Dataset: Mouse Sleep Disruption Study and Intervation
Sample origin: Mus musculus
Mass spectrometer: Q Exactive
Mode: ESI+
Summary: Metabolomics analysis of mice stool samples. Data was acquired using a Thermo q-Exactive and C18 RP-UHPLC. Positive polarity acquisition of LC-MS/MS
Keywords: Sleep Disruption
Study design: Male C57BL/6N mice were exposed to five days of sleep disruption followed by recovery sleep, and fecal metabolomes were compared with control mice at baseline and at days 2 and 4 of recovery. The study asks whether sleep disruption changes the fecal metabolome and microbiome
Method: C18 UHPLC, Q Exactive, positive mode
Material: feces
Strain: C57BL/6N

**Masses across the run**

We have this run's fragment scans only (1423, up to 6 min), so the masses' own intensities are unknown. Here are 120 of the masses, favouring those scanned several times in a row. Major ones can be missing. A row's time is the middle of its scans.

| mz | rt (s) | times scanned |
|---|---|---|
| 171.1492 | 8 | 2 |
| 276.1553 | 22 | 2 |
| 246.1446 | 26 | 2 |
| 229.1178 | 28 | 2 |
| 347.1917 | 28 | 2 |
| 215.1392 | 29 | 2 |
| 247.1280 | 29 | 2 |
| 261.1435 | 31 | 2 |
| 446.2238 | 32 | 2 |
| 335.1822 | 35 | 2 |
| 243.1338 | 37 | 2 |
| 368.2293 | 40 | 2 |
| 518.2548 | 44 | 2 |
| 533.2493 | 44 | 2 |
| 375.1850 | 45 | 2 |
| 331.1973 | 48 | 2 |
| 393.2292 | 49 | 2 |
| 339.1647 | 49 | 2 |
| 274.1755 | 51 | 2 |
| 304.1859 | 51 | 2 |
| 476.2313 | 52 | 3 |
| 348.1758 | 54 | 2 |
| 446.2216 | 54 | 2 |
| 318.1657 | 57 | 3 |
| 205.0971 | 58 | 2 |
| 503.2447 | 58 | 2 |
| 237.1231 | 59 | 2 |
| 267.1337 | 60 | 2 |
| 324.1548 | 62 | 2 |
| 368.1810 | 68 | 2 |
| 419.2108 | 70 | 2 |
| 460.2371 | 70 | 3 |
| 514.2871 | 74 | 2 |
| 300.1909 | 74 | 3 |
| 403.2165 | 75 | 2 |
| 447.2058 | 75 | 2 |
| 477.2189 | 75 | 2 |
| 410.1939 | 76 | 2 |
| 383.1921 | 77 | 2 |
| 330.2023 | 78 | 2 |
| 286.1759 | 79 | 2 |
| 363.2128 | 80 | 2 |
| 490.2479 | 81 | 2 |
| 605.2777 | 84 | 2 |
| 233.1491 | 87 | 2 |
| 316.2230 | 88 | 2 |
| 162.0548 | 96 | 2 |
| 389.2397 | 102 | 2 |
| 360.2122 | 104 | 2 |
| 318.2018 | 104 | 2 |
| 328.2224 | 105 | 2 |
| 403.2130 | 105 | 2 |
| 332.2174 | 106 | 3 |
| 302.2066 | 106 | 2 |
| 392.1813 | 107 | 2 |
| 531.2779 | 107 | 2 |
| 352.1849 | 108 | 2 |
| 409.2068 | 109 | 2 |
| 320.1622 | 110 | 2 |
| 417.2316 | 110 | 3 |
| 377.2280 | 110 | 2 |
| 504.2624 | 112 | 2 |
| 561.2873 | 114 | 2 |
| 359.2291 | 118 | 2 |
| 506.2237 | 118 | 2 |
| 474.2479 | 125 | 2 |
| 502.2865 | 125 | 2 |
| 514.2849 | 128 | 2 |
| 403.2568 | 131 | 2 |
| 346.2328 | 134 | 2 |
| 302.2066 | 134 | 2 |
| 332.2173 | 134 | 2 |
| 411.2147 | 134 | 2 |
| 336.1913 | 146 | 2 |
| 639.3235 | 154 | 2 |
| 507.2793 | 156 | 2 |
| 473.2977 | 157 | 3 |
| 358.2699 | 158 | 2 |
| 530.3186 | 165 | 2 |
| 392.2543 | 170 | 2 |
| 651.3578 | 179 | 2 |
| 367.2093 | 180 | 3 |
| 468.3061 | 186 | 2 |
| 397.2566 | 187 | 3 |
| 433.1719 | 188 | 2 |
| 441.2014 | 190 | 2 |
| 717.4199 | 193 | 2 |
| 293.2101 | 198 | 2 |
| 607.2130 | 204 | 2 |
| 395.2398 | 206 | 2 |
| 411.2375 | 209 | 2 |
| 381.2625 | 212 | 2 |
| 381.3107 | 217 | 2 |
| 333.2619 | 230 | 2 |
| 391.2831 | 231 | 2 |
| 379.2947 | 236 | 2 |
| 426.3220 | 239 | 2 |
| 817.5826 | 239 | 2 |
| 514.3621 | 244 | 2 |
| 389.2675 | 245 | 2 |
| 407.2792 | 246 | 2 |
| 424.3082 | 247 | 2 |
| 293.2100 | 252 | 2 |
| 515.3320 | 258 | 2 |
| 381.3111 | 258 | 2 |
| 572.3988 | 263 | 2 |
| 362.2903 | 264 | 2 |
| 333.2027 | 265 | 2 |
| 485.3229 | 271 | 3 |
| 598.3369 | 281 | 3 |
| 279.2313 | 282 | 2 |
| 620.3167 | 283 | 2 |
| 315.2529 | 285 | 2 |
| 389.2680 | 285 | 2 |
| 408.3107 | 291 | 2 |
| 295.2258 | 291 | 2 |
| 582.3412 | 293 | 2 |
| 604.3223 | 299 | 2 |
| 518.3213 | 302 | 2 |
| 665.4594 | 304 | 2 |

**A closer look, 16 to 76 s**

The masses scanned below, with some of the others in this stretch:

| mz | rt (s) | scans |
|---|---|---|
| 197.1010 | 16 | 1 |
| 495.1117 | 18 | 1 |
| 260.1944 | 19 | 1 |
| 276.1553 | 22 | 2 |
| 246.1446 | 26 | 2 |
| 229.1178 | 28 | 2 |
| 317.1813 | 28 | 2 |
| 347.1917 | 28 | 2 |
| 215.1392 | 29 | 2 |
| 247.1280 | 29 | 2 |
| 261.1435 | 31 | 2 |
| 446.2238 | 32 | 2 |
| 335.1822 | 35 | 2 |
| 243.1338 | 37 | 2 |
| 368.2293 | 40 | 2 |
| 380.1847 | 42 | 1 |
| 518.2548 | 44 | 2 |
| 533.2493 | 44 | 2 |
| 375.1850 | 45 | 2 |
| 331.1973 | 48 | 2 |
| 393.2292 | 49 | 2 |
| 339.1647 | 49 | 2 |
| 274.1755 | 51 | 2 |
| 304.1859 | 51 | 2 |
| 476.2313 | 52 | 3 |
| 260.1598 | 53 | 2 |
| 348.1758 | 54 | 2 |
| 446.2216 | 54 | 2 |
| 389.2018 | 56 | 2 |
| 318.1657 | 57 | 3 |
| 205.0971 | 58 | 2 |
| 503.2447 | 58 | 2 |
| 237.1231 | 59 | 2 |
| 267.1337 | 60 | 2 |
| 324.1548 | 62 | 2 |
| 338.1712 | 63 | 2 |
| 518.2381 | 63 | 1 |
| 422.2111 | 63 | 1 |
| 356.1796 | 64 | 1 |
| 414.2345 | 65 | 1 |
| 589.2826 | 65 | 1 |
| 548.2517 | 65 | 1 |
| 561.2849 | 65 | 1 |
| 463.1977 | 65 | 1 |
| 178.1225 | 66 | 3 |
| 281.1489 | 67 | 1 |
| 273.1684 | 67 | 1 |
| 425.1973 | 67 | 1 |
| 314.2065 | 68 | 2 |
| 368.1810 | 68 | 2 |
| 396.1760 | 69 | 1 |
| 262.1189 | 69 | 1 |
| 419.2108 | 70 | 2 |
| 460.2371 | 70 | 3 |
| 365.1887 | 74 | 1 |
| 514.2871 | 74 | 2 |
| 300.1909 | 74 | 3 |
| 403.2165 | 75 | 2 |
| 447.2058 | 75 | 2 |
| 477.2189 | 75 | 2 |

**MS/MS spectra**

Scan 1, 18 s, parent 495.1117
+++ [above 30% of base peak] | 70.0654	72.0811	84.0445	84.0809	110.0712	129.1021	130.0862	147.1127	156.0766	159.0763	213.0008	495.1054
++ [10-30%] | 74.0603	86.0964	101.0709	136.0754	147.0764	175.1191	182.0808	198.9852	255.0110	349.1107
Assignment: By mass alone: 159.0763 C6H11N2O3+, 101.0709 C4H9N2O+, 86.0964 C5H12N+, 84.0809 C5H10N+, 84.0445 C4H6NO+, 74.0603 C3H8NO+, 72.0811 C4H10N+, 70.0654 C4H8N+. Often a marker: 86.0964 (leucine or isoleucine immonium), 84.0809 (lysine or pipecolate immonium), 84.0445 (glutamate or glutamine fragment); isomers are possible.

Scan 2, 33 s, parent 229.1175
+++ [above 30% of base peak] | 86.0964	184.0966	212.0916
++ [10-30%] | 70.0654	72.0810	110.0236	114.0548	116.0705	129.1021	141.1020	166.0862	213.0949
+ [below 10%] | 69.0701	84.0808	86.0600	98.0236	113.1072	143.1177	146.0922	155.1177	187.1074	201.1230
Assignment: Ion formula C10H17N2O4+; adduct and structure open.
Peak formulas, by exact mass: 212.0916 = C10H14NO4+; 201.1230 = C9H17N2O3+; 187.1074 = C8H15N2O3+; 184.0966 = C9H14NO3+; 166.0862 = C9H12NO2+; 155.1177 = C8H15N2O+; 143.1177 = C7H15N2O+; 141.1020 = C7H13N2O+; 116.0705 = C5H10NO2+; 114.0548 = C5H8NO2+; 113.1072 = C6H13N2+; 110.0236 = C5H4NO2+; 98.0236 = C4H4NO2+; 86.0964 = C5H12N+; 86.0600 = C4H8NO+; 84.0808 = C5H10N+; 72.0810 = C4H10N+; 70.0654 = C4H8N+; 69.0701 = C5H9+

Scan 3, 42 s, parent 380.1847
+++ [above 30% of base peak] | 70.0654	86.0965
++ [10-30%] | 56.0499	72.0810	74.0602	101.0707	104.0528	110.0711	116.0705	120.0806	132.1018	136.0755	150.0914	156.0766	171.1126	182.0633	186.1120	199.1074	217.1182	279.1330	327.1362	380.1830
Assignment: Tentative formulas, best first: C15H30N3O6S+, score 0.58. Top candidate: [M+H]+ of C15H29N3O6S. Under C15H30N3O6S+: assigned product ions: 327.1362 C15H23N2O4S+, 279.1330 C14H19N2O4+, 217.1182 C9H17N2O4+, 199.1074 C9H15N2O3+, 186.1120 C9H16NO3+, 182.0633 C9H12NOS+, 171.1126 C8H15N2O2+, 156.0766 C6H10N3O2+, 150.0914 C9H12NO+, 136.0755 C8H10NO+, 132.1018 C6H14NO2+, 116.0705 C5H10NO2+, 110.0711 C5H8N3+, 104.0528 C4H10NS+, 101.0707 C4H9N2O+, 86.0965 C5H12N+, 74.0602 C3H8NO+, 72.0810 C4H10N+, 70.0654 C4H8N+, 56.0499 C3H6N+.

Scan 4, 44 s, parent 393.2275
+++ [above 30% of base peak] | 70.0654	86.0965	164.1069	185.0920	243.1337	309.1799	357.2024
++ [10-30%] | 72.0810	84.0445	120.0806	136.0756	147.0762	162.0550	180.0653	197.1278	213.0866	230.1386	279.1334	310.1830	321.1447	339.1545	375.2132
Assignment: By mass alone: 147.0762 C5H11N2O3+, 86.0965 C5H12N+, 84.0445 C4H6NO+, 72.0810 C4H10N+, 70.0654 C4H8N+. Often a marker: 86.0965 (leucine or isoleucine immonium), 84.0445 (glutamate or glutamine fragment), 70.0654 (proline immonium); isomers are possible.

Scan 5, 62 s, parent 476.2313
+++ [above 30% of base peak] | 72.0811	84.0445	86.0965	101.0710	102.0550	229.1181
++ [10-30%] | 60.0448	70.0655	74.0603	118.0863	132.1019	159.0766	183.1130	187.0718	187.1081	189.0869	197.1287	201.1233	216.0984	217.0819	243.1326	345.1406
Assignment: Tentative composition C19H34N5O9+.
Peak formulas, by exact mass: 345.1406 = C13H21N4O7+; 229.1181 = C10H17N2O4+; 217.0819 = C8H13N2O5+; 216.0984 = C8H14N3O4+; 201.1233 = C9H17N2O3+; 197.1287 = C10H17N2O2+; 189.0869 = C7H13N2O4+; 187.1081 = C8H15N2O3+; 187.0718 = C7H11N2O4+; 183.1130 = C9H15N2O2+; 159.0766 = C6H11N2O3+; 132.1019 = C6H14NO2+; 118.0863 = C5H12NO2+; 102.0550 = C4H8NO2+; 101.0710 = C4H9N2O+; 86.0965 = C5H12N+; 84.0445 = C4H6NO+; 74.0603 = C3H8NO+; 72.0811 = C4H10N+; 70.0655 = C4H8N+; 60.0448 = C2H6NO+

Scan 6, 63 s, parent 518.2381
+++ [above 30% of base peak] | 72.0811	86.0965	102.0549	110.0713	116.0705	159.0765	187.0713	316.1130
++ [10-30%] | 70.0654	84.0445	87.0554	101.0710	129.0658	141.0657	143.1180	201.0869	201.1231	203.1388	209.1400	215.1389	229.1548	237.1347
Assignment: By mass alone: 141.0657 C6H9N2O2+, 129.0658 C5H9N2O2+, 116.0705 C5H10NO2+, 102.0549 C4H8NO2+, 101.0710 C4H9N2O+, 87.0554 C3H7N2O+, 86.0965 C5H12N+, 84.0445 C4H6NO+, 72.0811 C4H10N+, 70.0654 C4H8N+. Often a marker: 86.0965 (leucine or isoleucine immonium), 84.0445 (glutamate or glutamine fragment), 70.0654 (proline immonium); isomers are possible.

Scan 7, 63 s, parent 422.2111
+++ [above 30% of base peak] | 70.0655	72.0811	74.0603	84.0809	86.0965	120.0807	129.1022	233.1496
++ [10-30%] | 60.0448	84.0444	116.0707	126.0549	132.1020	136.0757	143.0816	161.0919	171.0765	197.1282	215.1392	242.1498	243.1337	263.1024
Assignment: Losses from the precursor: C6H12O6 to 242.1498. By mass alone: 161.0919 C6H13N2O3+, 116.0707 C5H10NO2+, 86.0965 C5H12N+, 84.0809 C5H10N+, 84.0444 C4H6NO+, 74.0603 C3H8NO+, 72.0811 C4H10N+, 70.0655 C4H8N+, 60.0448 C2H6NO+. Often a marker: 86.0965 (leucine or isoleucine immonium), 84.0809 (lysine or pipecolate immonium), 84.0444 (glutamate or glutamine fragment); isomers are possible.

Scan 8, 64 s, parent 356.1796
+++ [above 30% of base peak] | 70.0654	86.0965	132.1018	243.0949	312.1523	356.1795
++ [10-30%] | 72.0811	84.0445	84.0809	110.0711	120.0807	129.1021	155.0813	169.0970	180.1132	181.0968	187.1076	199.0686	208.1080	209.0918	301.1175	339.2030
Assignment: Tentative composition C16H26N3O6+. Another ion of the same compound would help confirm this.
Peak formulas, by exact mass: 356.1795 = precursor; 209.0918 = C10H13N2O3+; 208.1080 = C10H14N3O2+; 187.1076 = C8H15N2O3+; 181.0968 = C9H13N2O2+; 180.1132 = C9H14N3O+; 169.0970 = C8H13N2O2+; 155.0813 = C7H11N2O2+; 132.1018 = C6H14NO2+; 110.0711 = C5H8N3+; 86.0965 = C5H12N+; 84.0809 = C5H10N+; 84.0445 = C4H6NO+; 72.0811 = C4H10N+; 70.0654 = C4H8N+

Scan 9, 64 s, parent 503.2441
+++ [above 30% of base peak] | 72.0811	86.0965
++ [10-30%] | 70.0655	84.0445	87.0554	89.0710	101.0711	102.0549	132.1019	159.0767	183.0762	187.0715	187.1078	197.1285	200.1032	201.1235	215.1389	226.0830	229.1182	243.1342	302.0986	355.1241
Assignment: Likely formula C20H34N6O9 ([M+H]+, ion C20H35N6O9+). A better scan would help confirm this.
Peak formulas, by exact mass: 355.1241 = C14H19N4O7+; 302.0986 = C11H16N3O7+; 226.0830 = C9H12N3O4+; 215.1389 = C10H19N2O3+; 201.1235 = C9H17N2O3+; 200.1032 = C8H14N3O3+; 197.1285 = C10H17N2O2+; 187.1078 = C8H15N2O3+; 183.0762 = C8H11N2O3+; 159.0767 = C6H11N2O3+; 132.1019 = C6H14NO2+; 102.0549 = C4H8NO2+; 101.0711 = C4H9N2O+; 89.0710 = C3H9N2O+; 87.0554 = C3H7N2O+; 86.0965 = C5H12N+; 84.0445 = C4H6NO+; 72.0811 = C4H10N+; 70.0655 = C4H8N+

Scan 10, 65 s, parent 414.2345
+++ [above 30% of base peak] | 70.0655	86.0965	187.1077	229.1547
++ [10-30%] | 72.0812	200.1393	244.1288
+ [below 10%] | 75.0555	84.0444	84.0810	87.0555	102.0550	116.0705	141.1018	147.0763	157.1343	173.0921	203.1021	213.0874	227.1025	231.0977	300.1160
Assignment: Tentative composition C18H32N5O6+.
Peak formulas, by exact mass: 244.1288 = C10H18N3O4+; 231.0977 = C9H15N2O5+; 229.1547 = C11H21N2O3+; 227.1025 = C10H15N2O4+; 213.0874 = C9H13N2O4+; 203.1021 = C8H15N2O4+; 200.1393 = C9H18N3O2+; 187.1077 = C8H15N2O3+; 173.0921 = C7H13N2O3+; 157.1343 = C8H17N2O+; 147.0763 = C5H11N2O3+; 141.1018 = C7H13N2O+; 116.0705 = C5H10NO2+; 102.0550 = C4H8NO2+; 87.0555 = C3H7N2O+; 86.0965 = C5H12N+; 84.0810 = C5H10N+; 84.0444 = C4H6NO+; 75.0555 = C2H7N2O+; 72.0812 = C4H10N+; 70.0655 = C4H8N+

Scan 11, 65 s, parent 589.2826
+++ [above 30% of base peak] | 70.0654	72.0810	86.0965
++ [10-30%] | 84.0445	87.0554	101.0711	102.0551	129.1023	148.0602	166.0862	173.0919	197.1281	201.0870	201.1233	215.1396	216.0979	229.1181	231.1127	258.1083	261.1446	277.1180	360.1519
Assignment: By mass alone: 102.0551 C4H8NO2+, 101.0711 C4H9N2O+, 87.0554 C3H7N2O+, 86.0965 C5H12N+, 84.0445 C4H6NO+, 72.0810 C4H10N+, 70.0654 C4H8N+. Often a marker: 86.0965 (leucine or isoleucine immonium), 84.0445 (glutamate or glutamine fragment), 70.0654 (proline immonium); isomers are possible.

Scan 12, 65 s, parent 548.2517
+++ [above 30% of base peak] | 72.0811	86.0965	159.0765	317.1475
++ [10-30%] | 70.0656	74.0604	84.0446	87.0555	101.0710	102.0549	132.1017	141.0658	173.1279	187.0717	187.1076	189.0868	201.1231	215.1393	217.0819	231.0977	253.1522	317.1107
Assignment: Tentative composition C22H38N5O11+. A better scan would help confirm this.
Peak formulas, by exact mass: 231.0977 = C9H15N2O5+; 217.0819 = C8H13N2O5+; 215.1393 = C10H19N2O3+; 201.1231 = C9H17N2O3+; 189.0868 = C7H13N2O4+; 187.1076 = C8H15N2O3+; 187.0717 = C7H11N2O4+; 173.1279 = C8H17N2O2+; 159.0765 = C6H11N2O3+; 141.0658 = C6H9N2O2+; 132.1017 = C6H14NO2+; 102.0549 = C4H8NO2+; 101.0710 = C4H9N2O+; 87.0555 = C3H7N2O+; 86.0965 = C5H12N+; 84.0446 = C4H6NO+; 74.0604 = C3H8NO+; 72.0811 = C4H10N+; 70.0656 = C4H8N+

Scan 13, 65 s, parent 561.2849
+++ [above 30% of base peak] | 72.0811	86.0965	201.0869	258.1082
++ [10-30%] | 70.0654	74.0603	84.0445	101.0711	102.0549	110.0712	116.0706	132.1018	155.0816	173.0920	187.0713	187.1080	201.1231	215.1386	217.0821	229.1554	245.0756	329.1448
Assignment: By mass alone: 116.0706 C5H10NO2+, 102.0549 C4H8NO2+, 101.0711 C4H9N2O+, 86.0965 C5H12N+, 84.0445 C4H6NO+, 74.0603 C3H8NO+, 72.0811 C4H10N+, 70.0654 C4H8N+. Often a marker: 86.0965 (leucine or isoleucine immonium), 84.0445 (glutamate or glutamine fragment), 70.0654 (proline immonium); isomers are possible.

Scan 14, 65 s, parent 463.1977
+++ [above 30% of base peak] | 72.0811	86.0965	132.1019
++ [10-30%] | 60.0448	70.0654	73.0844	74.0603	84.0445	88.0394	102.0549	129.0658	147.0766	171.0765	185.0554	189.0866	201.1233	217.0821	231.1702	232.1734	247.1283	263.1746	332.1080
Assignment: By mass alone: 102.0549 C4H8NO2+, 88.0394 C3H6NO2+, 86.0965 C5H12N+, 84.0445 C4H6NO+, 74.0603 C3H8NO+, 72.0811 C4H10N+, 70.0654 C4H8N+, 60.0448 C2H6NO+. Often a marker: 86.0965 (leucine or isoleucine immonium), 84.0445 (glutamate or glutamine fragment), 70.0654 (proline immonium); isomers are possible.

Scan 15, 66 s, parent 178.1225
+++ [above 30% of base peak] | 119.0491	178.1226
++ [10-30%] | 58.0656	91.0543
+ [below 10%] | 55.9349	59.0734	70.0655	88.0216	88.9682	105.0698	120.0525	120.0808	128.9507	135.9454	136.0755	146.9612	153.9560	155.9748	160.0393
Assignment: [M]+ of C11H16NO, probably trimethyl(phenacyl)azanium, C[N+](C)(C)CC(=O)c1ccccc1.
Structure candidates for C11H16NO [M]+, most likely first: trimethyl(phenacyl)azanium, C[N+](C)(C)CC(=O)c1ccccc1 (0.75); none of these (0.25)
Peak formulas, by exact mass: 178.1226 = precursor; 119.0491 = C8H7O+ (*CC(=O)c1ccccc1); 105.0698 = C8H9+; 91.0543 = C7H7+; 58.0656 = C3H8N+ dimethyliminium

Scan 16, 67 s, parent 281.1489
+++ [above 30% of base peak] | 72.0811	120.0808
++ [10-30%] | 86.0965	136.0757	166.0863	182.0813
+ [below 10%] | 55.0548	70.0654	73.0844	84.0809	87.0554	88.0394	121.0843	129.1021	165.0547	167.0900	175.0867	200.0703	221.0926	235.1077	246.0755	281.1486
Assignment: [M+H]+ of C14H20N2O4; probably Val-Tyr, CC(C)C(N)C(=O)NC(Cc1ccc(O)cc1)C(=O)O or a near isomer.
Structure candidates for C14H20N2O4 [M+H]+, most likely first: Val-Tyr, CC(C)C(N)C(=O)NC(Cc1ccc(O)cc1)C(=O)O (0.43); none of these (0.57)
Peak formulas, by exact mass: 281.1486 = precursor; 235.1077 = C12H15N2O3+; 221.0926 = C11H13N2O3+; 200.0703 = C12H10NO2+; 182.0813 = C9H12NO3+; 175.0867 = C10H11N2O+; 166.0863 = C9H12NO2+; 165.0547 = C9H9O3+; 136.0757 = C8H10NO+; 88.0394 = C3H6NO2+; 86.0965 = C5H12N+; 84.0809 = C5H10N+; 72.0811 = C4H10N+; 55.0548 = C4H7+

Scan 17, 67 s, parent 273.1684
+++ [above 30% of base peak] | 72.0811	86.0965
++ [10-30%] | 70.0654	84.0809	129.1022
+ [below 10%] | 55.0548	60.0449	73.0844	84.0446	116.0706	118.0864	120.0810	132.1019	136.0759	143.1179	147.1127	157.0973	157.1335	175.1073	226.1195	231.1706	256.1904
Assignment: By mass alone: 86.0965 C5H12N+, 84.0809 C5H10N+, 72.0811 C4H10N+, 70.0654 C4H8N+, 55.0548 C4H7+. Often a marker: 86.0965 (leucine or isoleucine immonium), 84.0809 (lysine or pipecolate immonium); isomers are possible.

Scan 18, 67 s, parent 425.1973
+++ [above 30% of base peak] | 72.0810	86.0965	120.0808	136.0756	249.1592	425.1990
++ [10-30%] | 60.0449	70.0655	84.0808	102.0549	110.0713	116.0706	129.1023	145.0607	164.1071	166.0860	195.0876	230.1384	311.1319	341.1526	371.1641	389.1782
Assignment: Tentative composition C17H30N4NaO7+. Another ion of the same compound would help confirm this.
Peak formulas, by exact mass: 425.1990 = precursor; 311.1319 = C11H20N4NaO5+; 249.1592 = C14H21N2O2+; 230.1384 = C11H20NO4+; 195.0876 = C8H11N4O2+; 166.0860 = C9H12NO2+; 164.1071 = C10H14NO+; 145.0607 = C5H9N2O3+; 136.0756 = C8H10NO+; 116.0706 = C5H10NO2+; 110.0713 = C5H8N3+; 102.0549 = C4H8NO2+; 86.0965 = C5H12N+; 84.0808 = C5H10N+; 72.0810 = C4H10N+; 70.0655 = C4H8N+; 60.0449 = C2H6NO+

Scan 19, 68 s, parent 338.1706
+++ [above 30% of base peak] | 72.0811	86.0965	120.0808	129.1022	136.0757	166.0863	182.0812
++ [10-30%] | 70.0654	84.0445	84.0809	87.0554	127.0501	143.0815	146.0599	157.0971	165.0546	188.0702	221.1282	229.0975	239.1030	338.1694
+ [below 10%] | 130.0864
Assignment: [M+H]+ of C16H23N3O5; a weak lead is Val-Gly-Tyr, CC(C)C(N)C(=O)NCC(=O)NC(Cc1ccc(O)cc1)C(=O)O or something close to it.
Structure candidates for C16H23N3O5 [M+H]+, most likely first: Val-Gly-Tyr, CC(C)C(N)C(=O)NCC(=O)NC(Cc1ccc(O)cc1)C(=O)O (0.34); Gly-Val-Tyr, CC(C)C(NC(=O)CN)C(=O)NC(Cc1ccc(O)cc1)C(=O)O (0.08); none of these (0.58)
Peak formulas, by exact mass: 338.1694 = precursor; 239.1030 = C11H15N2O4+; 229.0975 = C13H13N2O2+; 221.1282 = C12H17N2O2+; 188.0702 = C11H10NO2+; 182.0812 = C9H12NO3+; 166.0863 = C9H12NO2+; 165.0546 = C9H9O3+; 157.0971 = C7H13N2O2+; 146.0599 = C9H8NO+; 143.0815 = C6H11N2O2+; 136.0757 = C8H10NO+; 130.0864 = C6H12NO2+; 127.0501 = C5H7N2O2+; 87.0554 = C3H7N2O+; 86.0965 = C5H12N+; 84.0809 = C5H10N+; 84.0445 = C4H6NO+; 72.0811 = C4H10N+; 70.0654 = C4H8N+

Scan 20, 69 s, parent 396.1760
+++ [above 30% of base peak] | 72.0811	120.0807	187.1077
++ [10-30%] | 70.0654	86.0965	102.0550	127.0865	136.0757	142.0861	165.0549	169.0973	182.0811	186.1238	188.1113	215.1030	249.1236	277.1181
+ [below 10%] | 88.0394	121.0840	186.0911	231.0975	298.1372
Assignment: [M+H]+ of C18H25N3O7; a weak lead is Asp-Val-Tyr, CC(C)C(NC(=O)C(N)CC(=O)O)C(=O)NC(Cc1ccc(O)cc1)C(=O)O or something close to it. Class: Polypeptides.
Peak formulas, by exact mass: 277.1181 = C14H17N2O4+; 249.1236 = C13H17N2O3+; 231.0975 = C9H15N2O5+; 215.1030 = C9H15N2O4+; 187.1077 = C8H15N2O3+; 186.1238 = C8H16N3O2+; 186.0911 = C12H12NO+; 182.0811 = C9H12NO3+; 169.0973 = C8H13N2O2+; 165.0549 = C9H9O3+; 142.0861 = C7H12NO2+; 136.0757 = C8H10NO+; 127.0865 = C6H11N2O+; 102.0550 = C4H8NO2+; 88.0394 = C3H6NO2+; 86.0965 = C5H12N+; 72.0811 = C4H10N+; 70.0654 = C4H8N+

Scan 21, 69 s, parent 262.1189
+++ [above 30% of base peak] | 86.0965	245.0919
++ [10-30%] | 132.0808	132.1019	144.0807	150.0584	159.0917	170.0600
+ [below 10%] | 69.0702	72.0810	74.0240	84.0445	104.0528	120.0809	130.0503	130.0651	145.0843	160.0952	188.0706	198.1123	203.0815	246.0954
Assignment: [M+H]+ of C13H15N3O3; probably Trp-gly, NC(Cc1c[nH]c2ccccc12)C(=O)NCC(=O)O or a near isomer.
Peak formulas, by exact mass: 245.0919 = C13H13N2O3+; 203.0815 = C11H11N2O2+; 188.0706 = C11H10NO2+; 170.0600 = C11H8NO+; 159.0917 = C10H11N2+; 144.0807 = C10H10N+; 132.0808 = C9H10N+; 130.0651 = C9H8N+; 86.0965 = C5H12N+; 84.0445 = C4H6NO+

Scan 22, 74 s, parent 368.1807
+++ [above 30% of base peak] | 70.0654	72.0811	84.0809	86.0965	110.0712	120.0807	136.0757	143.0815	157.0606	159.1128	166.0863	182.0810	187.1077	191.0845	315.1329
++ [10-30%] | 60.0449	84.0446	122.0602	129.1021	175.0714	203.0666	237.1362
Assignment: [M+H]+ of C17H25N3O6; a weak lead is Ser-Val-Tyr, CC(C)C(NC(=O)C(N)CO)C(=O)NC(Cc1ccc(O)cc1)C(=O)O or something close to it.
Structure candidates for C17H25N3O6 [M+H]+, most likely first: Ser-Val-Tyr, CC(C)C(NC(=O)C(N)CO)C(=O)NC(Cc1ccc(O)cc1)C(=O)O (0.28); Val-Ser-Tyr, CC(C)C(N)C(=O)NC(CO)C(=O)NC(Cc1ccc(O)cc1)C(=O)O (0.05); none of these (0.67)
Peak formulas, by exact mass: 315.1329 = C17H19N2O4+; 237.1362 = C13H19NO3+•; 203.0666 = C7H11N2O5+; 191.0845 = C15H11+; 187.1077 = C8H15N2O3+; 182.0810 = C9H12NO3+; 175.0714 = C6H11N2O4+; 166.0863 = C9H12NO2+; 159.1128 = C7H15N2O2+; 157.0606 = C6H9N2O3+; 143.0815 = C6H11N2O2+; 136.0757 = C8H10NO+; 122.0602 = C7H8NO+; 110.0712 = C5H8N3+; 86.0965 = C5H12N+; 84.0809 = C5H10N+; 84.0446 = C4H6NO+; 72.0811 = C4H10N+; 70.0654 = C4H8N+; 60.0449 = C2H6NO+

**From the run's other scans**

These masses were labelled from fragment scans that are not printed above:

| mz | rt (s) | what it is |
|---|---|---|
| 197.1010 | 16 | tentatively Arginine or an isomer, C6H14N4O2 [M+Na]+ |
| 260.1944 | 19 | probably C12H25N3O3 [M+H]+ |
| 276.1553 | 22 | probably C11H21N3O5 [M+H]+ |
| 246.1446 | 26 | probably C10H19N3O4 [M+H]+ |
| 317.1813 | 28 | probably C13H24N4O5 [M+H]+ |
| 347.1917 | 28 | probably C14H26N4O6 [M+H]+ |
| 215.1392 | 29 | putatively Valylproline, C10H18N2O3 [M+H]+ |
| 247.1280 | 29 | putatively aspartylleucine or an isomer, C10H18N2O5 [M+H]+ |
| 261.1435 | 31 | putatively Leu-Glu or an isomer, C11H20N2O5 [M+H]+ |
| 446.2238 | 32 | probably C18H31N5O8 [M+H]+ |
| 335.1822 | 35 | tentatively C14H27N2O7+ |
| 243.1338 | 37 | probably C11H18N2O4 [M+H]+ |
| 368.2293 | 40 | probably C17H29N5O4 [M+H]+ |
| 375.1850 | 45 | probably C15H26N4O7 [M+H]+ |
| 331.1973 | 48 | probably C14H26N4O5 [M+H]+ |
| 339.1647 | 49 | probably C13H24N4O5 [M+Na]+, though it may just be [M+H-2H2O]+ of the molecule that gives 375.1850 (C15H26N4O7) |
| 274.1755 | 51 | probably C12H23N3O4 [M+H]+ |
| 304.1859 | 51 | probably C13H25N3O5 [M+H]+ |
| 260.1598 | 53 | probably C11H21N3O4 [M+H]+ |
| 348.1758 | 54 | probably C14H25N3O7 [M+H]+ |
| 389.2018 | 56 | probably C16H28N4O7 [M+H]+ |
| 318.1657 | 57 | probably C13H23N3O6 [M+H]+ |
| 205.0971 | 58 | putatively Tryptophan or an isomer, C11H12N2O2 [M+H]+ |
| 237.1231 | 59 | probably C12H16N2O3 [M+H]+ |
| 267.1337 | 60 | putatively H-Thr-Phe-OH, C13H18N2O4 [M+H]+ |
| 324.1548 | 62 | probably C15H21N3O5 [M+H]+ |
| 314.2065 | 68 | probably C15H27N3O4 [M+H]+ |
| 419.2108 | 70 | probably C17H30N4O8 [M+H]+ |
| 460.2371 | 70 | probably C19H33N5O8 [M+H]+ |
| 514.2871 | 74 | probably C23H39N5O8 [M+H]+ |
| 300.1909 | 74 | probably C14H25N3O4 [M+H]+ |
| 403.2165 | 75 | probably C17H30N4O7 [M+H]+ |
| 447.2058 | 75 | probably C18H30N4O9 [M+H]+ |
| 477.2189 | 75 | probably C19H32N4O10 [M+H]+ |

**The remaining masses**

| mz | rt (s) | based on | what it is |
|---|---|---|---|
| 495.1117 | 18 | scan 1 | not assigned |
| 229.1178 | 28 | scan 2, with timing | probably [M+H-NH3]+ of the molecule that gives 246.1446 (C10H19N3O4) |
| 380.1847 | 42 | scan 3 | not assigned |
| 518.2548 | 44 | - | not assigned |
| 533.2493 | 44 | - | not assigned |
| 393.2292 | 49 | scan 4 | not assigned |
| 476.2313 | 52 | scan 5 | tentatively C19H34N5O9+ |
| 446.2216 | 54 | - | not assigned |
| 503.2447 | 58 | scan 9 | probably C20H34N6O9 [M+H]+ |
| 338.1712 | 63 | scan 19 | tentatively Val-Gly-Tyr or an isomer, C16H23N3O5 [M+H]+ |
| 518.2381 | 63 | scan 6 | not assigned |
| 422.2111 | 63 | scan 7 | not assigned |
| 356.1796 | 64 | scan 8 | tentatively C16H26N3O6+ |
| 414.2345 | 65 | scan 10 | tentatively C18H32N5O6+ |
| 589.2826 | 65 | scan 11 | not assigned |
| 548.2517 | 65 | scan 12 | tentatively C22H38N5O11+ |
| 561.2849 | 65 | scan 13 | not assigned |
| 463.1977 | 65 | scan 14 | not assigned |
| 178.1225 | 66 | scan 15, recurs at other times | likely trimethyl(phenacyl)azanium, C11H16NO [M]+ (perhaps background, or a peak's tail) |
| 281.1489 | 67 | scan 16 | likely Val-Tyr or an isomer, C14H20N2O4 [M+H]+ |
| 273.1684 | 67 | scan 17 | not assigned |
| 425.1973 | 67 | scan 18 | tentatively C17H30N4NaO7+ |
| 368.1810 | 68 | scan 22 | tentatively Ser-Val-Tyr or an isomer, C17H25N3O6 [M+H]+ |
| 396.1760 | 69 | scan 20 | tentatively Asp-Val-Tyr or an isomer, C18H25N3O7 [M+H]+ |
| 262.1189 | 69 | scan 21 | likely Trp-gly or an isomer, C13H15N3O3 [M+H]+ |
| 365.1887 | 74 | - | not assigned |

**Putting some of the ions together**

- At 26 s, 2 masses probably come from one molecule, C10H19N3O4: 246.1446 [M+H]+ and 229.1178 [M+H-NH3]+.